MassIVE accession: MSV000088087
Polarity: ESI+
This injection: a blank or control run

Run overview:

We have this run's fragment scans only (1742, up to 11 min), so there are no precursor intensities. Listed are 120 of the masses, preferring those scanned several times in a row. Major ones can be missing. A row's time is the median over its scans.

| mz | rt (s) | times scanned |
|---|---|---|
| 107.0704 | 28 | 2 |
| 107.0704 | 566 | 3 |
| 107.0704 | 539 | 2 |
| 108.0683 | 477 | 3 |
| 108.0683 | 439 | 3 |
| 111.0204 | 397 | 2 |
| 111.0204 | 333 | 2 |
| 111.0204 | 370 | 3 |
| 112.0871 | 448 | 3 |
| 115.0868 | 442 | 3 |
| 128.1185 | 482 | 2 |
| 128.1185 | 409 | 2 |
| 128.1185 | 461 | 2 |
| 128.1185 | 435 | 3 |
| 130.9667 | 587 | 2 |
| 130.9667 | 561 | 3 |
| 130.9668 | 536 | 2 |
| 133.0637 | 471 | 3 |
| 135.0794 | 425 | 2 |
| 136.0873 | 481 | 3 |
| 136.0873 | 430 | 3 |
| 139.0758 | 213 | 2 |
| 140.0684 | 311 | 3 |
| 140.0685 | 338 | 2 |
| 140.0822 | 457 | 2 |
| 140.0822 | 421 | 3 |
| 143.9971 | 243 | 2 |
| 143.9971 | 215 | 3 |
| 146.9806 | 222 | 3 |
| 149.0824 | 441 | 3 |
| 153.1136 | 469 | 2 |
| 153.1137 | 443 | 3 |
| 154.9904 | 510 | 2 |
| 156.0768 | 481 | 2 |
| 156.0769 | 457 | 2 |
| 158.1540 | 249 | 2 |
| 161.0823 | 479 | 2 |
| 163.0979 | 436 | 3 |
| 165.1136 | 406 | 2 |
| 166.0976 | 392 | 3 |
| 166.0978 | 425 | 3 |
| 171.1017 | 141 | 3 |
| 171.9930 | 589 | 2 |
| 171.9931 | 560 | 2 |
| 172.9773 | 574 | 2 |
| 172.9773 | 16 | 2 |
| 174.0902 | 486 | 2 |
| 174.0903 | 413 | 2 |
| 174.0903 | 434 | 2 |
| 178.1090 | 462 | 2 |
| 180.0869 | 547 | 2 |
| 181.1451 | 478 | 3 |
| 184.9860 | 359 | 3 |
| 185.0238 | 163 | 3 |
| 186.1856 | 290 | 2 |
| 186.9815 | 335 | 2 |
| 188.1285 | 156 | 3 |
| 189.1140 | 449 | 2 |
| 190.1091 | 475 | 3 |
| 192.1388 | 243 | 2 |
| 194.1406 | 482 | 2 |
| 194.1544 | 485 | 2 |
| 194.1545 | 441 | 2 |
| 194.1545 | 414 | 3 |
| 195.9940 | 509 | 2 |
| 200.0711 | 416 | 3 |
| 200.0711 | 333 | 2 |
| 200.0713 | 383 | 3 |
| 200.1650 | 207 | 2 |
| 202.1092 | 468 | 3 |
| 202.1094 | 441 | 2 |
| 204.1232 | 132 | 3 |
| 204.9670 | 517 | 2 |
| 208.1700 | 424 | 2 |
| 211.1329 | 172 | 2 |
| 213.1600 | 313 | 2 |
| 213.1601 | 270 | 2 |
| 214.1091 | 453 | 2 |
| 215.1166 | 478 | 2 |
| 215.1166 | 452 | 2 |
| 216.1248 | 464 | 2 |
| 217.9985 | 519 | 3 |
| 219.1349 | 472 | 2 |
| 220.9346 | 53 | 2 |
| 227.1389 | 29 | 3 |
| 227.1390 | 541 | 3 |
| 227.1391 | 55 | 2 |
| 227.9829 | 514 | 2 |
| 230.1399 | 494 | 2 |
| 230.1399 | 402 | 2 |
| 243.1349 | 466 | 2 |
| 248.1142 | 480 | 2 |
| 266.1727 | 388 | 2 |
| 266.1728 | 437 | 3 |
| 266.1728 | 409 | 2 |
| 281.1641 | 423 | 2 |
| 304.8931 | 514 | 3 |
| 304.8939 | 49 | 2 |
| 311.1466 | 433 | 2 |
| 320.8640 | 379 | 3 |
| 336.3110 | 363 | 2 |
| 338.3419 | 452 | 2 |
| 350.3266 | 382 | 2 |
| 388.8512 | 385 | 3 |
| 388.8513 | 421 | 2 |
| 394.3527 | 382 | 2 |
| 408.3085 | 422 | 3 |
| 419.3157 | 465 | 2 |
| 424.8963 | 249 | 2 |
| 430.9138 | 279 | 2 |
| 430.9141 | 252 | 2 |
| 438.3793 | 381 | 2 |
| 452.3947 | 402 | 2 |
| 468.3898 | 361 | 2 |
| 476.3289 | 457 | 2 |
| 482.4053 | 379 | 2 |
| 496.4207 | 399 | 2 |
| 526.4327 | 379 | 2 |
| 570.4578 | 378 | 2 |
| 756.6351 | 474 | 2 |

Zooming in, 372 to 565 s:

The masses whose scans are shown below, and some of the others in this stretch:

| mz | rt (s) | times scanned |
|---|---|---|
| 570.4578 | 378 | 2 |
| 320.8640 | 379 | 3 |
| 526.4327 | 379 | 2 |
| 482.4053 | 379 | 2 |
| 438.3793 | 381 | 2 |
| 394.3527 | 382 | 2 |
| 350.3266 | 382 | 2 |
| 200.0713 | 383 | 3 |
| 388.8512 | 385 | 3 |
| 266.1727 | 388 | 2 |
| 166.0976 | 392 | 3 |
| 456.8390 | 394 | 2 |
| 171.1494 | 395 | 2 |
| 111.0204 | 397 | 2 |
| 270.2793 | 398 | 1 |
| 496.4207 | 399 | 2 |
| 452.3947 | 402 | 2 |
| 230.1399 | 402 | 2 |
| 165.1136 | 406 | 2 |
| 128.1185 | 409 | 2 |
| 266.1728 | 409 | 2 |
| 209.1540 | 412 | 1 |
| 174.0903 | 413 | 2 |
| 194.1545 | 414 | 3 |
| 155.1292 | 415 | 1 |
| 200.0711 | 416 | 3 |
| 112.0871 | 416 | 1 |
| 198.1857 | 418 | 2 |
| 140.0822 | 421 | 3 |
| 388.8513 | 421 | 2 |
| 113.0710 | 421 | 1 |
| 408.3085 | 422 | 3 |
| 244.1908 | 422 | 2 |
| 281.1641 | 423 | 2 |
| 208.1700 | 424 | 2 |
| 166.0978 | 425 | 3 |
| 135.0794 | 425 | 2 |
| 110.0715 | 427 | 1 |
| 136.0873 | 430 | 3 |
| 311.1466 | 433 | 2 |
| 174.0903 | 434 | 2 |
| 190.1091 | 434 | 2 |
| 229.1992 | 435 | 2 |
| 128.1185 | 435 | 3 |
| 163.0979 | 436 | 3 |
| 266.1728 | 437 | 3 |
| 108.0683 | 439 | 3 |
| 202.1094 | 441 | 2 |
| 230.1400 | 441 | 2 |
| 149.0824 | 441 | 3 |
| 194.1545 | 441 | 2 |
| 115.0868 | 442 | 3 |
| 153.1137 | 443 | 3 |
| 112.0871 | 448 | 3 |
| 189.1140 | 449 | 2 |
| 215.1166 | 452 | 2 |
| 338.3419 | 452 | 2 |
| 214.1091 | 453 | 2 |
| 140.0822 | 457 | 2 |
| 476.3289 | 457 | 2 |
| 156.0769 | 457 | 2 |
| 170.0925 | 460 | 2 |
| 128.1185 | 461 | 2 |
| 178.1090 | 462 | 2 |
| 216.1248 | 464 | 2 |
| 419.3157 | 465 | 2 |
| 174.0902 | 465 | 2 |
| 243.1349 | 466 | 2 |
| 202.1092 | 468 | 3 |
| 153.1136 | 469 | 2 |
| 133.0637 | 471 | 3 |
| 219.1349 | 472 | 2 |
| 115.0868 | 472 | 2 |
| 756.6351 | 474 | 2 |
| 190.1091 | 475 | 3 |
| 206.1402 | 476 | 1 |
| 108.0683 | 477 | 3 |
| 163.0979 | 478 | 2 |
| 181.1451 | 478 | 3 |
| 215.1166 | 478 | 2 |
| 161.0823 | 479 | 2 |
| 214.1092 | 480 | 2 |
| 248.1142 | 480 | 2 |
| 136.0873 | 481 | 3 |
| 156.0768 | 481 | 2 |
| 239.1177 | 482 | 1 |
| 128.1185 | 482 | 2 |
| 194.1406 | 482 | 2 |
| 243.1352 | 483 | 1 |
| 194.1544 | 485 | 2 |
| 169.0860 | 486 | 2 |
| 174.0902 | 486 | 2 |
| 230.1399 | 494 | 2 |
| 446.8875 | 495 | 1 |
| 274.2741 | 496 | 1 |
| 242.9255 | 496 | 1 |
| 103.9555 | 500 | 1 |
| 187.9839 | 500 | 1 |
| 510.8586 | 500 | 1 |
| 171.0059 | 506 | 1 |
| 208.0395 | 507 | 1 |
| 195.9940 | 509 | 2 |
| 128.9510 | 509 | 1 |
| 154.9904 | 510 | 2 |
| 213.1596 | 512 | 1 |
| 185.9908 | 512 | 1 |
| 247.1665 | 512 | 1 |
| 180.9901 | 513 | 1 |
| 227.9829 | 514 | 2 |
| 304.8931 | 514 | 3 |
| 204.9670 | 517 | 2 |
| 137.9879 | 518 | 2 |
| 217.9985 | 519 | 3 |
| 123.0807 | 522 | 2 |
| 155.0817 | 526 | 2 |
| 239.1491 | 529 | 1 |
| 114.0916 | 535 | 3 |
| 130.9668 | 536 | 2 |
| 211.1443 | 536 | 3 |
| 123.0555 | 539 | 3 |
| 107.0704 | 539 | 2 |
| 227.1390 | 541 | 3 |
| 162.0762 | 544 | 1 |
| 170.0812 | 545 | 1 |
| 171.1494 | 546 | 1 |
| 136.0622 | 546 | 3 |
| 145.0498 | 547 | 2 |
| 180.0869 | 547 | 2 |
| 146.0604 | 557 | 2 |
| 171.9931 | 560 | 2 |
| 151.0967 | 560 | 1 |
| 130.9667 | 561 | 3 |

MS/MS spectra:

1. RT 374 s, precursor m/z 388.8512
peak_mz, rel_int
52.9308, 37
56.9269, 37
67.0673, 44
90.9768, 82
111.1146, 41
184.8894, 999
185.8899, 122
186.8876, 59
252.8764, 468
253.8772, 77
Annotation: Likely inorganic or metal-containing ion. (p = 0.80)

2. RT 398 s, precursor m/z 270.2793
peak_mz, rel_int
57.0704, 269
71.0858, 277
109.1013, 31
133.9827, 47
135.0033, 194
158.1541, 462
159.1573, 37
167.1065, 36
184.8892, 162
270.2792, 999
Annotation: C17H36NO+; most likely C17H35NO as [M+H]+. No structure assigned. (p = 0.96).
Chance of each structure for C17H35NO [M+H]+: 0.14 N-octylnonanamide, CCCCCCCCNC(=O)CCCCCCCC; 0.12 N,N-bis(2-ethylhexyl)formamide, CCCCC(CC)CN(C=O)CC(CC)CCCC; 0.04 N,N-dioctylformamide, CCCCCCCCN(C=O)CCCCCCCC; 0.04 7-methyl-N-octyloctanamide, CCCCCCCCNC(=O)CCCCCC(C)C; 0.66 other
Annotated peaks: 270.2792 C17H36NO+ precursor; 158.1541 C9H20NO+ (C8H16 lost); 109.1013 C8H13+; 71.0858 C5H11+ (C12H25NO lost); 57.0704 C4H9+

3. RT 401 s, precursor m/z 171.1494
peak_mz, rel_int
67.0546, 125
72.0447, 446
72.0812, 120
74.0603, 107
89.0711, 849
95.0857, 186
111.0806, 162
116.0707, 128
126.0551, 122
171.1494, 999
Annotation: C9H19N2O+; most likely C9H18N2O as [M+H]+. No structure assigned. (p = 0.91).
Annotated peaks: 171.1494 C9H19N2O+ precursor; 111.0806 C7H11O+ (C2H8N2 lost); 95.0857 C7H11+ (C2H8N2O lost); 89.0711 C3H9N2O+ (C6H10 lost); 74.0603 C3H8NO+ (C6H11N lost); 72.0812 C4H10N+ (C5H9NO lost); 72.0447 C3H6NO+ (C6H13N lost); 67.0546 C5H7+ (C4H12N2O lost)

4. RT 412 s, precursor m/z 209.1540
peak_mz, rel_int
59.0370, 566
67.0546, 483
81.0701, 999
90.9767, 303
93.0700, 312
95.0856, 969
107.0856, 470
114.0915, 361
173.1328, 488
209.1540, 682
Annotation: Ion formula C13H21O2+; adduct and structure open. (p = 1.00).
Annotated peaks: 209.1540 C13H21O2+ precursor; 173.1328 C13H17+ (2 H2O lost); 107.0856 C8H11+ (C5H10O2 lost); 95.0856 C7H11+ (C6H10O2 lost); 93.0700 C7H9+ (C6H12O2 lost); 81.0701 C6H9+ (C7H12O2 lost); 67.0546 C5H7+ (C8H14O2 lost)

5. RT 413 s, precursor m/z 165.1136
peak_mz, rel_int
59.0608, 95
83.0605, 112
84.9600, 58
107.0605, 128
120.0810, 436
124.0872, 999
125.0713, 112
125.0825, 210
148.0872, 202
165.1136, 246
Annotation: Ion formula C8H13N4+; adduct and structure open. (p = 1.00).
Annotated peaks: 165.1136 C8H13N4+ precursor; 148.0872 C8H10N3+ (NH3 lost); 125.0825 C5H9N4+ (C3H4 lost); 124.0872 C6H10N3+ (C2H3N lost); 107.0605 C6H7N2+ (C2H6N2 lost); 83.0605 C4H7N2+ (C4H6N2 lost); 59.0608 C2H7N2+ (C6H6N2 lost)

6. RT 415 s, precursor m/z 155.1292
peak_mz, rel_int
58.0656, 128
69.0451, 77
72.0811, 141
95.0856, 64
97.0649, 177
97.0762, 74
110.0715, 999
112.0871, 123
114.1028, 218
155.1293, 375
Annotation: Ion formula C7H15N4+; adduct and structure open. (p = 1.00).
Annotated peaks: 155.1293 C7H15N4+ precursor; 114.1028 C5H12N3+ (C2H3N lost); 112.0871 C5H10N3+ (C2H5N lost); 110.0715 C5H8N3+ (C2H7N lost); 97.0762 C5H9N2+ (C2H6N2 lost); 72.0811 C4H10N+ (C3H5N3 lost); 69.0451 C3H5N2+ (C4H10N2 lost); 58.0656 C3H8N+ (C4H7N3 lost)

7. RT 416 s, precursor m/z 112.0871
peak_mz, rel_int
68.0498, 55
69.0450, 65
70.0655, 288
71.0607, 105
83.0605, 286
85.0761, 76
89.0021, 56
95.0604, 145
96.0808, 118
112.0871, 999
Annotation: Ion formula C5H10N3+; adduct and structure open. (p = 1.00).
Annotated peaks: 112.0871 C5H10N3+ precursor; 95.0604 C5H7N2+ (NH3 lost); 85.0761 C4H9N2+ (HCN lost); 83.0605 C4H7N2+ (CH3N lost); 71.0607 C3H7N2+ (C2H3N lost); 70.0655 C4H8N+ (CH2N2 lost); 69.0450 C3H5N2+ (C2H5N lost); 68.0498 C4H6N+ (CH4N2 lost)

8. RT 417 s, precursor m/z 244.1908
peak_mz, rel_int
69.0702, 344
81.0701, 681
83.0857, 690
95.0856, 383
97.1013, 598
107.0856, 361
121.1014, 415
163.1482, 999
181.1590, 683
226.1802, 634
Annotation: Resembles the [M+H]+ spectrum of Brassylic acid (O=C(O)CCCCCCCCCCCC(=O)O, m/z 245.1747); the precursor differs by +HN -O. Formula C13H25NO3, [M+H]+. Most simply O replaced by NH (such as acid to amide), position undetermined. The formula is firmer than the structure.
Annotated peaks: 226.1802 C13H24NO2+ (H2O lost); 181.1590 C12H21O+ (CH5NO2 lost); 163.1482 C12H19+; 121.1014 C9H13+; 107.0856 C8H11+; 97.1013 C7H13+ (C6H13NO3 lost); 95.0856 C7H11+ (C6H15NO3 lost); 83.0857 C6H11+ (C7H15NO3 lost); 81.0701 C6H9+ (C7H17NO3 lost); 69.0702 C5H9+ (C8H17NO3 lost)

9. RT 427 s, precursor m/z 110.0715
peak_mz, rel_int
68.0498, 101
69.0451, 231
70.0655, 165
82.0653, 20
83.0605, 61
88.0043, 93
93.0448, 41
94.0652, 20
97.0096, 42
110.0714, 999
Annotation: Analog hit: Betazole | NCCc1cc[nH]n1 | [M+H]+ | delta -2.0157 | -H2. That gives C5H7N3 ([M+H]+). The formula is firmer than the structure.
Annotated peaks: 110.0714 C5H8N3+ precursor; 93.0448 C5H5N2+ (NH3 lost); 83.0605 C4H7N2+ (HCN lost); 70.0655 C4H8N+ (CN2 lost); 69.0451 C3H5N2+ (C2H3N lost); 68.0498 C4H6N+ (CH2N2 lost)

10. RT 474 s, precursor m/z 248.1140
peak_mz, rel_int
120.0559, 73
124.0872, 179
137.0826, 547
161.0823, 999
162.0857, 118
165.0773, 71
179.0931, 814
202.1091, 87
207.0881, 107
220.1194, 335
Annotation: Best ion formula, uncertain: C11H14N5O2+. (p = 0.61).
Annotated peaks: 220.1194 C10H14N5O+ (CO lost); 207.0881 C9H11N4O2+ (C2H3N lost); 202.1091 C10H12N5+ (CH2O2 lost); 179.0931 C8H11N4O+ (C3H3NO lost); 165.0773 C7H9N4O+ (C4H5NO lost); 161.0823 C8H9N4+ (C3H5NO2 lost); 137.0826 C6H9N4+ (C5H5NO2 lost); 124.0872 C6H10N3+ (C5H4N2O2 lost); 120.0559 C6H6N3+ (C5H8N2O2 lost)

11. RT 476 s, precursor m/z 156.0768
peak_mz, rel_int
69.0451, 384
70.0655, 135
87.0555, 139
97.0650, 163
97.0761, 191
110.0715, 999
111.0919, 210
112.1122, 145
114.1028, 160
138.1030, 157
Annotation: Tentatively histidine, NC(Cc1c[nH]cn1)C(=O)O (C6H9N3O2, [M+H]+). (p = 0.62).
Chance of each structure for C6H9N3O2 [M+H]+: 0.62 histidine, NC(Cc1c[nH]cn1)C(=O)O; 0.38 other
Annotated peaks: 110.0715 C5H8N3+ (CH2O2 lost); 97.0761 C5H9N2+ (CHNO2 lost); 87.0555 C3H7N2O+ (C3H3NO lost); 70.0655 C4H8N+ (C2H2N2O2 lost); 69.0451 C3H5N2+ (C3H5NO2 lost)

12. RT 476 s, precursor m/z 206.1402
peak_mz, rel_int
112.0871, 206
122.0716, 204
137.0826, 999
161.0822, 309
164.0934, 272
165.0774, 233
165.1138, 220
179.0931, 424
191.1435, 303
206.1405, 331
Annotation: Best ion formula, uncertain: C10H16N5+. (p = 0.68).
Annotated peaks: 206.1405 C10H16N5+ precursor; 165.1138 C8H13N4+ (C2H3N lost); 164.0934 C7H10N5+ (C3H6 lost); 161.0822 C8H9N4+ (C2H7N lost); 137.0826 C6H9N4+ (C4H7N lost); 122.0716 C6H8N3+ (C4H8N2 lost); 112.0871 C5H10N3+ (C5H6N2 lost)

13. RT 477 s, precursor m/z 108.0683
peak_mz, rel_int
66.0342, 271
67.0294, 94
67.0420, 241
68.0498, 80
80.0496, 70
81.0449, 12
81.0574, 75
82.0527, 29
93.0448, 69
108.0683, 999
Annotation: Mass differences fit HCN to 81.0574. Fragments with one fitting formula: 93.0448 C5H5N2+, 80.0496 C5H6N+, 68.0498 C4H6N+, 67.0294 C3H3N2+, 66.0342 C4H4N+.

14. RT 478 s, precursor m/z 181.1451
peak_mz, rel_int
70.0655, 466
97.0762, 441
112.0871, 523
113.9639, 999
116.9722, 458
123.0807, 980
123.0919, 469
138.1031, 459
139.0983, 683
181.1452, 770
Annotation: Ion formula C9H17N4+; adduct and structure open. This scan alone may not settle the call. (p = 0.96).
Annotated peaks: 181.1452 C9H17N4+ precursor; 139.0983 C6H11N4+ (C3H6 lost); 138.1031 C7H12N3+ (C2H5N lost); 123.0919 C7H11N2+ (C2H6N2 lost); 112.0871 C5H10N3+ (C4H7N lost); 97.0762 C5H9N2+ (C4H8N2 lost); 70.0655 C4H8N+ (C5H9N3 lost)

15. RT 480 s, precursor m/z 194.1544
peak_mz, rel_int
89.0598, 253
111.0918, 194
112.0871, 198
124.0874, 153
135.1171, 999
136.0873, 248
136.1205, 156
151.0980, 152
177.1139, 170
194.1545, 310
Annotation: Best ion formula, uncertain: C12H20NO+. This spectrum alone may not be enough to confirm it.

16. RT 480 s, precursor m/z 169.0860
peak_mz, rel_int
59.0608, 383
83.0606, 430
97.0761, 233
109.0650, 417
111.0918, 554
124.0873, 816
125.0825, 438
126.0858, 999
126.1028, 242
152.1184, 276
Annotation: Mass differences fit C2H4O2 to 109.0650. Fragments with one fitting formula: 124.0873 C6H10N3+, 111.0918 C6H11N2+, 109.0650 C7H9O+, 97.0761 C5H9N2+, 59.0608 C2H7N2+.

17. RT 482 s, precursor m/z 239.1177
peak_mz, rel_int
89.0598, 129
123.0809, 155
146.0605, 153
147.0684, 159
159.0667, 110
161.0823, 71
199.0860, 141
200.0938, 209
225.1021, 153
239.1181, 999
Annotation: Best ion formula, uncertain: C15H15N2O+. This scan alone may not settle the call. (p = 0.73).
Annotated peaks: 239.1181 C15H15N2O+ precursor; 225.1021 C14H13N2O+ (CH2 lost); 200.0938 C12H12N2O+•; 199.0860 C12H11N2O+ (C3H4 lost); 147.0684 C9H9NO+•; 146.0605 C9H8NO+ (C6H7N lost); 123.0809 C8H11O+ (C7H4N2 lost)

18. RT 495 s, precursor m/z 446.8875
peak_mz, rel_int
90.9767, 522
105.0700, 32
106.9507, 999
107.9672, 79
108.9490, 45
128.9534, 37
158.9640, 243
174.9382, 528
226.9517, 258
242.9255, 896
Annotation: Likely inorganic or metal-containing ion. (p = 0.80)

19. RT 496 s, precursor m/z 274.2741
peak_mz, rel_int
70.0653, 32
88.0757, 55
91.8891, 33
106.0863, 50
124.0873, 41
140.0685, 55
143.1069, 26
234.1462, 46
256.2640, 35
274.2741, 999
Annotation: Ion formula C16H36NO2+; adduct and structure open.

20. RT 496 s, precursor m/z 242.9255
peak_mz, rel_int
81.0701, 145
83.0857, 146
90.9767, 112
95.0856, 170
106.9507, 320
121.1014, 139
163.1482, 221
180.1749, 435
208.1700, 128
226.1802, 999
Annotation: Not annotated.

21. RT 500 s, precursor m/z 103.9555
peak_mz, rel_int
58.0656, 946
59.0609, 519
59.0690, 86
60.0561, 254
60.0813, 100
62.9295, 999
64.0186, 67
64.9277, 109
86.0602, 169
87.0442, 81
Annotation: No annotation.

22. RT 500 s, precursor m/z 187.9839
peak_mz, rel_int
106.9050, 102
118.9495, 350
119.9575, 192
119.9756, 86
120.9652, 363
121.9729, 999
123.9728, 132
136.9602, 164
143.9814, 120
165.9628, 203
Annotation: Likely inorganic or metal-containing ion. (p = 0.80)

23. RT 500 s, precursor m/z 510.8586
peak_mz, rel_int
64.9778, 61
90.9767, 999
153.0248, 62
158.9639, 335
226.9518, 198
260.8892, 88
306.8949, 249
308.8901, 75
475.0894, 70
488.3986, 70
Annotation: Likely inorganic or metal-containing ion. (p = 0.80)

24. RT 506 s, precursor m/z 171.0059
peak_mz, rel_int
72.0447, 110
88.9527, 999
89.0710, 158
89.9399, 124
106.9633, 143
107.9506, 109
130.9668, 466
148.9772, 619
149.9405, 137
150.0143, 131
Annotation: Likely inorganic or metal-containing ion. (p = 0.80)

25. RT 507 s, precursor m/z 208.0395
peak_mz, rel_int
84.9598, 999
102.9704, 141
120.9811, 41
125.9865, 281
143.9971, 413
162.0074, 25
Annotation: Reads as calcium adduct ion (CaC7H10N3O2+). (p = 0.80)

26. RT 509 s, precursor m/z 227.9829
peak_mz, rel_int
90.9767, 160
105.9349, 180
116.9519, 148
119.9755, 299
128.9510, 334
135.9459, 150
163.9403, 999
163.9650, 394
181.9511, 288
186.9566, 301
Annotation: Reads as iron adduct ion (FeC6H8N2O4+). (p = 0.90)

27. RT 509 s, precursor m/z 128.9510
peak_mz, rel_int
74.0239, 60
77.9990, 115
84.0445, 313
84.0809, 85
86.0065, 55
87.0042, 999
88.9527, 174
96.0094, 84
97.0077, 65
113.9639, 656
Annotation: Unknown.

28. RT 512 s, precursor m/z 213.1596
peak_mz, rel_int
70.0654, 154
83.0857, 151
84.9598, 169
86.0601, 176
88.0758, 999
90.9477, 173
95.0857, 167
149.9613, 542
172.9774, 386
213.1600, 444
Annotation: [M+H]+ of C11H20N2O2; a weak lead is N-cyclohexylmorpholine-4-carboxamide, O=C(NC1CCCCC1)N1CCOCC1 or something close to it. (p = 0.50).
Chance of each structure for C11H20N2O2 [M+H]+: 0.26 N-cyclohexylmorpholine-4-carboxamide, O=C(NC1CCCCC1)N1CCOCC1; 0.74 other
Annotated peaks: 213.1600 C11H21N2O2+ precursor; 95.0857 C7H11+ (C4H10N2O2 lost); 88.0758 C4H10NO+ (C7H11NO lost); 86.0601 C4H8NO+ (C7H13NO lost); 83.0857 C6H11+ (C5H10N2O2 lost); 70.0654 C4H8N+ (C7H13NO2 lost)

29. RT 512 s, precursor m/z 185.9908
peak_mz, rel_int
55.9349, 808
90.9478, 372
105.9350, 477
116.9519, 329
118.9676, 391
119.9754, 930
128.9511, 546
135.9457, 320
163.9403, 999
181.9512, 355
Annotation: Likely inorganic or metal-containing ion. (p = 0.80)

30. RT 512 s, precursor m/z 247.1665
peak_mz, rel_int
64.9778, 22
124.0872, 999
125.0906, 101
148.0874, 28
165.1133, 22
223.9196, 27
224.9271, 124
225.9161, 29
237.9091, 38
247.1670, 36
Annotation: Best ion formula, uncertain: C12H19N6+. (p = 0.57).
Annotated peaks: 247.1670 C12H19N6+ precursor; 124.0872 C6H10N3+ (C6H9N3 lost)

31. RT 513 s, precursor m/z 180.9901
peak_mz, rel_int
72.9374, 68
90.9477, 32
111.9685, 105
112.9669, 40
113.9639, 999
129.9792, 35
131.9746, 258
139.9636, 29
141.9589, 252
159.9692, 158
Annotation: Likely inorganic or metal-containing ion. (p = 0.80)

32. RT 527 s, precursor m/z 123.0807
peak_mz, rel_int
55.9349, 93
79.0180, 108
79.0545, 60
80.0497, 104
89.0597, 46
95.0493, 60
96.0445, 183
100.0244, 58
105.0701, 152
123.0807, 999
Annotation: C8H11O+; most likely C8H10O as [M+H]+. No structure assigned.

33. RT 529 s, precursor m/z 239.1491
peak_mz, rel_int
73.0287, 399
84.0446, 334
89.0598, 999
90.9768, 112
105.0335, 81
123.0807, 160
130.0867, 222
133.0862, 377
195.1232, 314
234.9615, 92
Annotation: [M+H]+ of C10H22O6; a weak lead is pentaethylene glycol, OCCOCCOCCOCCOCCO or something close to it. This scan alone may not settle the call. (p = 0.54).
Chance of each structure for C10H22O6 [M+H]+: 0.35 pentaethylene glycol, OCCOCCOCCOCCOCCO; 0.65 other
Annotated peaks: 195.1232 C8H19O5+ (C2H4O lost); 133.0862 C6H13O3+ (C4H10O3 lost); 123.0807 C8H11O+; 105.0335 C7H5O+; 89.0598 C4H9O2+ (C6H14O4 lost); 73.0287 C3H5O2+

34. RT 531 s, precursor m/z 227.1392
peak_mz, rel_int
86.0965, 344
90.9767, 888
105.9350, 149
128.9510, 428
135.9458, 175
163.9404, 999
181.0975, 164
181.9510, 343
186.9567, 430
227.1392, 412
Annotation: Ion formula C11H19N2O3+; adduct and structure open. This scan alone may not settle the call. Much of the strong signal is not assigned to this ion.

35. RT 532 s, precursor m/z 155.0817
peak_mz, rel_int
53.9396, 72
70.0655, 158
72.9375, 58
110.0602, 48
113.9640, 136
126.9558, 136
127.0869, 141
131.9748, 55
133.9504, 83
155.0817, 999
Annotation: [M+H]+ of C7H10N2O2; a weak lead is Cyclo-prolylglycine, O=C1NCC(=O)N2CCCC12 or something close to it.

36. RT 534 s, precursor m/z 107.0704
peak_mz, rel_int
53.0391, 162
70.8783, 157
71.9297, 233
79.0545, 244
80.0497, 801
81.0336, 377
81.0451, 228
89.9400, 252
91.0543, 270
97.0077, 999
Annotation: C4H11O3+; most likely C4H10O3 as [M+H]+. No structure assigned. Much of the strong signal is not assigned to this ion.

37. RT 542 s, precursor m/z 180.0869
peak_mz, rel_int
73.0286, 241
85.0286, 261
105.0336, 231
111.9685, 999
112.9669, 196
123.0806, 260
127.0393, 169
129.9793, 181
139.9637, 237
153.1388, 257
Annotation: C6H14NO5+; most likely C6H10O5 as [M+NH4]+. No structure assigned. Much of the strong signal is not assigned to this ion.

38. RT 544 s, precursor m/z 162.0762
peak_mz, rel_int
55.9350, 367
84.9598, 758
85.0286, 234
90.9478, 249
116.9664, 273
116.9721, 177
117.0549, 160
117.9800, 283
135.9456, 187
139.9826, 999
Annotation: Ion formula C6H12NO4+; adduct and structure open. Much of the strong signal is not assigned to this ion.

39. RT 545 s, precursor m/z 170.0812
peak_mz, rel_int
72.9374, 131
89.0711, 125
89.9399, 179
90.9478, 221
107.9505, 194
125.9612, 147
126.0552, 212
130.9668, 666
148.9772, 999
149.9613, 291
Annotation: Best ion formula, uncertain: C8H12NO3+. This spectrum alone may not be enough to confirm it. Much of the strong signal is not assigned to this ion.

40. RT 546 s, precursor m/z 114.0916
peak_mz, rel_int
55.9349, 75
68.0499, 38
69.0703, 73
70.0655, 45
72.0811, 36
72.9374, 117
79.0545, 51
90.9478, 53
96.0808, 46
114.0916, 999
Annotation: C6H12NO+; most likely C6H11NO as [M+H]+. No structure assigned. (p = 0.74).
Chance of each structure: 0.26 Caprolactam, OC1=NCCCCC1 as [M+H]+; 0.04 Aminocaproic acid, NCCCCCC(=O)O as [M+H-H2O]+; 0.70 other
Annotated peaks: 114.0916 C6H12NO+ precursor; 96.0808 C6H10N+ (H2O lost); 79.0545 C6H7+ (H2O + NH3 lost); 72.0811 C4H10N+ (C2H2O lost); 70.0655 C4H8N+ (C2H4O lost); 69.0703 C5H9+ (CH3NO lost); 68.0499 C4H6N+ (C2H6O lost)

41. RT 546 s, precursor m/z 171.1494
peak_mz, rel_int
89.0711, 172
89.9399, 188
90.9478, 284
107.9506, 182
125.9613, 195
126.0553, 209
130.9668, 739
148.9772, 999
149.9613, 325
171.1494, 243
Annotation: Best ion formula, uncertain: C9H19N2O+. Much of the strong signal is not assigned to this ion.

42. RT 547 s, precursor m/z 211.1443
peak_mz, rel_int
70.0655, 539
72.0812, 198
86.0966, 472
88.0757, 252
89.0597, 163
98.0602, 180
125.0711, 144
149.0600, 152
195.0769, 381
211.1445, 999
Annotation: Likely Cyclo(proline-leucine), CC(C)CC1NC(=O)C2CCCN2C1=O or a close isomer (C11H18N2O2, [M+H]+). (p = 0.77).
Chance of each structure for C11H18N2O2 [M+H]+: 0.45 Cyclo(proline-leucine), CC(C)CC1NC(=O)C2CCCN2C1=O; 0.06 CC(C)CC1C(=O)NC2CCCN2C1=O; 0.49 other
Annotated peaks: 211.1445 C11H19N2O2+ precursor; 125.0711 C6H9N2O+ (C5H10O lost); 98.0602 C5H8NO+ (C6H11NO lost); 88.0757 C4H10NO+ (C7H9NO lost); 86.0966 C5H12N+ (C6H7NO2 lost); 72.0812 C4H10N+ (C7H9NO2 lost); 70.0655 C4H8N+ (C7H11NO2 lost)

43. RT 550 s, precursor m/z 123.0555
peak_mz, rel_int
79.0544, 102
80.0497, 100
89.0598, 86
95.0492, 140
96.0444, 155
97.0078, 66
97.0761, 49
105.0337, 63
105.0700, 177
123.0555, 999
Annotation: C6H7N2O+; most likely C6H6N2O as [M+H]+. No structure assigned.

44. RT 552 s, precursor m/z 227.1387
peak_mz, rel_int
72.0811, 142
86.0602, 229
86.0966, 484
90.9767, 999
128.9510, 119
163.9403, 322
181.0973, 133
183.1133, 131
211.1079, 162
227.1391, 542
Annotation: C11H19N2O3+; most likely C11H18N2O3 as [M+H]+. No structure assigned.

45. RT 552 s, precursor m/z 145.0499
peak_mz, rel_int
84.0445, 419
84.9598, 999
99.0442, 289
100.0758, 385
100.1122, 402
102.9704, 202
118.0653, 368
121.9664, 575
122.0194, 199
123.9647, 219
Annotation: Ion formula C6H9O4+; adduct and structure open. Much of the strong signal is not assigned to this ion.

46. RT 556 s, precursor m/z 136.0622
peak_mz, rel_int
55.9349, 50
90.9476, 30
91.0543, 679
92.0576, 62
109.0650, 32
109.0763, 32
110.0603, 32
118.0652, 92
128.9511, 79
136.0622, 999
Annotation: Best ion formula, uncertain: C5H6N5+.

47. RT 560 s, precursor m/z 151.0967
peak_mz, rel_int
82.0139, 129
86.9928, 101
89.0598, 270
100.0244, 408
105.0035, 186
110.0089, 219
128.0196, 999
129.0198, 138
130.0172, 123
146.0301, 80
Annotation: Ion formula C6H15O4+; adduct and structure open. Much of the strong signal is not assigned to this ion.

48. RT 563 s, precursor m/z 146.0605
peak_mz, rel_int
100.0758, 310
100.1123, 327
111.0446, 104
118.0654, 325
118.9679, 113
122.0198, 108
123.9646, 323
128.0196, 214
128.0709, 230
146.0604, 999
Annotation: Best ion formula, uncertain: C9H8NO+. This scan alone may not settle the call. Much of the strong signal is not assigned to this ion.

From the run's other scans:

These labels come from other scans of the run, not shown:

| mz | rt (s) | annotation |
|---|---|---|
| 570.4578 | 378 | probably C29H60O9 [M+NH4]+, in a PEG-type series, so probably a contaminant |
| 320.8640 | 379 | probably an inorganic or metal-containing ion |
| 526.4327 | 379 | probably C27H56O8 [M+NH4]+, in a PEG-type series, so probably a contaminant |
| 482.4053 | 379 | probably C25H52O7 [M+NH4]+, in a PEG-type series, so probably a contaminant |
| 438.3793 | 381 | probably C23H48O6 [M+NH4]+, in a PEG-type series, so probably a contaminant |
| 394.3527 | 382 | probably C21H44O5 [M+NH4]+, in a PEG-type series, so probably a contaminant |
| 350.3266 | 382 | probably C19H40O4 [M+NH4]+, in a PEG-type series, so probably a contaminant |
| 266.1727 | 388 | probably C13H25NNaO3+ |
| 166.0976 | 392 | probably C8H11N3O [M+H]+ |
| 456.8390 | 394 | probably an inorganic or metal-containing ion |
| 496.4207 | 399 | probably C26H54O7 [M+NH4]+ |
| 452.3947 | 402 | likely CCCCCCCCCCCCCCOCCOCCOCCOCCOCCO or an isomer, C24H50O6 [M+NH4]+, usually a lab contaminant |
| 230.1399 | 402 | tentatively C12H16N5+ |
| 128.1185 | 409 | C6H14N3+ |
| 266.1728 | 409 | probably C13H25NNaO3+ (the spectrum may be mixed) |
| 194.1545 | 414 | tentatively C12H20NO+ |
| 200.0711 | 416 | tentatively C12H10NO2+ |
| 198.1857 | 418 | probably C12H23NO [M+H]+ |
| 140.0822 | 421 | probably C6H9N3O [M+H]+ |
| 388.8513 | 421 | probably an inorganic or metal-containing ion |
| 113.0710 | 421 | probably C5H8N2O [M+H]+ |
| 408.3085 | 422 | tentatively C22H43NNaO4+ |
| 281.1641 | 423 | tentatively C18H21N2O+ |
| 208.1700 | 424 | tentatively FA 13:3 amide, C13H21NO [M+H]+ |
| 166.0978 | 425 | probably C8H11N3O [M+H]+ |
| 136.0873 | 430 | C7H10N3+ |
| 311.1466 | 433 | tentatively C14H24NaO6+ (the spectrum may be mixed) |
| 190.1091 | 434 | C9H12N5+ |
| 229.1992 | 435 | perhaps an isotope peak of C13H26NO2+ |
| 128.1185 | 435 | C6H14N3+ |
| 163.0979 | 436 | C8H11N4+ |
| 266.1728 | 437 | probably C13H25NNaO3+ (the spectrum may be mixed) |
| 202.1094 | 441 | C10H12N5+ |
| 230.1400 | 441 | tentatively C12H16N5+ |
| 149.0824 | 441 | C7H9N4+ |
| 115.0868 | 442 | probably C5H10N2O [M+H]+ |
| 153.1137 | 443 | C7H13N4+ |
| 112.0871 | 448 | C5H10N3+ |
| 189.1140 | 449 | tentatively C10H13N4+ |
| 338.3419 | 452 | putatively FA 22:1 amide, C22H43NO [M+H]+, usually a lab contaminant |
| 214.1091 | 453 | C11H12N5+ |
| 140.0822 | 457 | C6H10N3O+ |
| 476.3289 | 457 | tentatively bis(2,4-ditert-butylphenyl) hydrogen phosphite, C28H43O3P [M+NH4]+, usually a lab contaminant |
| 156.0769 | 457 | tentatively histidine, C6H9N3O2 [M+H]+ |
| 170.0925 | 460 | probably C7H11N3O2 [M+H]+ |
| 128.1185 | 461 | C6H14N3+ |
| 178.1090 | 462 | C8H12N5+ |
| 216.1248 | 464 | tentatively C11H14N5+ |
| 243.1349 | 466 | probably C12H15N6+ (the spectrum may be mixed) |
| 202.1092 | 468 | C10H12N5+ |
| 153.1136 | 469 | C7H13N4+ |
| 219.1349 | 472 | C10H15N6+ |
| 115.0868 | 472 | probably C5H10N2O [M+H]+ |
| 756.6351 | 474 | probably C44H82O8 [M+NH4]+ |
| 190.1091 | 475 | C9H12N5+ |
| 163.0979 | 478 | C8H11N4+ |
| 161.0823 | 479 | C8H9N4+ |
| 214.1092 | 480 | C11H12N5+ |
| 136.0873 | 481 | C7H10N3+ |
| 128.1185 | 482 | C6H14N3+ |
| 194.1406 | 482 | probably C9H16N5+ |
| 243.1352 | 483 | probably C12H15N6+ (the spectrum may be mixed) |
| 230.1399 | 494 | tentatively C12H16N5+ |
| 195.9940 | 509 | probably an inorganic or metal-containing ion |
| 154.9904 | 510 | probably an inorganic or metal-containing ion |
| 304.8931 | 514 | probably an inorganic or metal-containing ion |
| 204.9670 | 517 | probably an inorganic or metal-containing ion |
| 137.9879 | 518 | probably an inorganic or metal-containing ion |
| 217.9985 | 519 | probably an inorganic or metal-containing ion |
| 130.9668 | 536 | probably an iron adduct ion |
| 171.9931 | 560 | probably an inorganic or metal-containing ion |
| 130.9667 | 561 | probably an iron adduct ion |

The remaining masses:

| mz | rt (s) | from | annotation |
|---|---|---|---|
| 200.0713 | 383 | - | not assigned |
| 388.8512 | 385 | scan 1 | probably an inorganic or metal-containing ion |
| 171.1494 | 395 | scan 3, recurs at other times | probably C9H18N2O [M+H]+ (perhaps background, or a peak's tail) |
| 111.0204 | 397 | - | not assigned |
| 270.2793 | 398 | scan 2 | probably C17H35NO [M+H]+ |
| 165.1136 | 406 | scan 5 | C8H13N4+ |
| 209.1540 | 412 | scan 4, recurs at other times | C13H21O2+ (perhaps background, or a peak's tail) |
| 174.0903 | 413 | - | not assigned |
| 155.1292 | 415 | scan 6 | C7H15N4+ |
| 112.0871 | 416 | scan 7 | C5H10N3+ |
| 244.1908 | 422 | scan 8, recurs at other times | probably C13H25NO3 [M+H]+ (perhaps background, or a peak's tail) |
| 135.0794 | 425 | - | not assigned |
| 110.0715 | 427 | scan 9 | probably C5H7N3 [M+H]+ |
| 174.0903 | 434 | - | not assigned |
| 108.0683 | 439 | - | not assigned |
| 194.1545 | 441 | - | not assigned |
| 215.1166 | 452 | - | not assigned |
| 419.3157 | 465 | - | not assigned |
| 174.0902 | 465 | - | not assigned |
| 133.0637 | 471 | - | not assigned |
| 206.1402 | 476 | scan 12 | tentatively C10H16N5+ |
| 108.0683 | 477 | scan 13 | not assigned |
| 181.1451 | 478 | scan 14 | probably C9H17N4+ |
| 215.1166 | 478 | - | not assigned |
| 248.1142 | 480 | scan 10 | tentatively C11H14N5O2+ |
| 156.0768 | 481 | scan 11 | tentatively histidine, C6H9N3O2 [M+H]+ |
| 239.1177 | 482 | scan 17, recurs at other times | tentatively C15H15N2O+ (perhaps background, or a peak's tail) |
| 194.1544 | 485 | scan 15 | tentatively C12H20NO+ |
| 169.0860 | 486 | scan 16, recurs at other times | not assigned (perhaps background, or a peak's tail) |
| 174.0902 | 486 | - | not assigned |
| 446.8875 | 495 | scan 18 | probably an inorganic or metal-containing ion |
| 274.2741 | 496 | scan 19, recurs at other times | probably C16H36NO2+ (perhaps background, or a peak's tail) |
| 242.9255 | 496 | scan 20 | not assigned |
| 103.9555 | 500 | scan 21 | not assigned |
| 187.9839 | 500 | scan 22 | probably an inorganic or metal-containing ion |
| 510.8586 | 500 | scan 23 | probably an inorganic or metal-containing ion |
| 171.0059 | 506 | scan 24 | probably an inorganic or metal-containing ion |
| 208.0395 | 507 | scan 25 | probably a calcium adduct ion |
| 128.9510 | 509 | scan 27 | not assigned |
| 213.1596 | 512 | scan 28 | tentatively N-cyclohexylmorpholine-4-carboxamide or an isomer, C11H20N2O2 [M+H]+, usually a lab contaminant |
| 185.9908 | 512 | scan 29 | probably an inorganic or metal-containing ion |
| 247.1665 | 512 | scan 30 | tentatively C12H19N6+ |
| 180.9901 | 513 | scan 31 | probably an inorganic or metal-containing ion |
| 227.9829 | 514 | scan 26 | probably an iron adduct ion |
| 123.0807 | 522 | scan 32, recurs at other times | probably C8H10O [M+H]+ (perhaps background, or a peak's tail) |
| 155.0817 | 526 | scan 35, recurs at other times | tentatively Cyclo-prolylglycine or an isomer, C7H10N2O2 [M+H]+ (perhaps background, or a peak's tail) |
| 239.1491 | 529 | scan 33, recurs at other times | tentatively pentaethylene glycol or an isomer, C10H22O6 [M+H]+, usually a lab contaminant (perhaps background, or a peak's tail) |
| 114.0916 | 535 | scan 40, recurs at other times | probably C6H11NO [M+H]+ (perhaps background, or a peak's tail) |
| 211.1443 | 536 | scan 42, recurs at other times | likely Cyclo(proline-leucine) or an isomer, C11H18N2O2 [M+H]+ (perhaps background, or a peak's tail) |
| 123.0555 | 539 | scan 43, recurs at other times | probably C6H6N2O [M+H]+ (perhaps background, or a peak's tail) |
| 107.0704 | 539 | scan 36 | probably C4H10O3 [M+H]+ (the spectrum may be mixed) |
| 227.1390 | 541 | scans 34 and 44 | probably C11H18N2O3 [M+H]+ |
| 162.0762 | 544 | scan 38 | probably C6H12NO4+ (the spectrum may be mixed) |
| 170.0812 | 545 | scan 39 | tentatively C8H12NO3+ (the spectrum may be mixed) |
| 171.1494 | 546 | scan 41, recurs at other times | tentatively C9H19N2O+ (the spectrum may be mixed) (perhaps background, or a peak's tail) |
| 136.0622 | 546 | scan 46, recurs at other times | tentatively C5H6N5+ (perhaps background, or a peak's tail) |
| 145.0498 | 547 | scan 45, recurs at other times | probably C6H9O4+ (the spectrum may be mixed) (perhaps background, or a peak's tail) |
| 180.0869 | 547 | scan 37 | probably C6H10O5 [M+NH4]+ (the spectrum may be mixed) |
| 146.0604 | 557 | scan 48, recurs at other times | tentatively C9H8NO+ (the spectrum may be mixed) (perhaps background, or a peak's tail) |
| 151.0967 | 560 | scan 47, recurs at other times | probably C6H15O4+ (the spectrum may be mixed) (perhaps background, or a peak's tail) |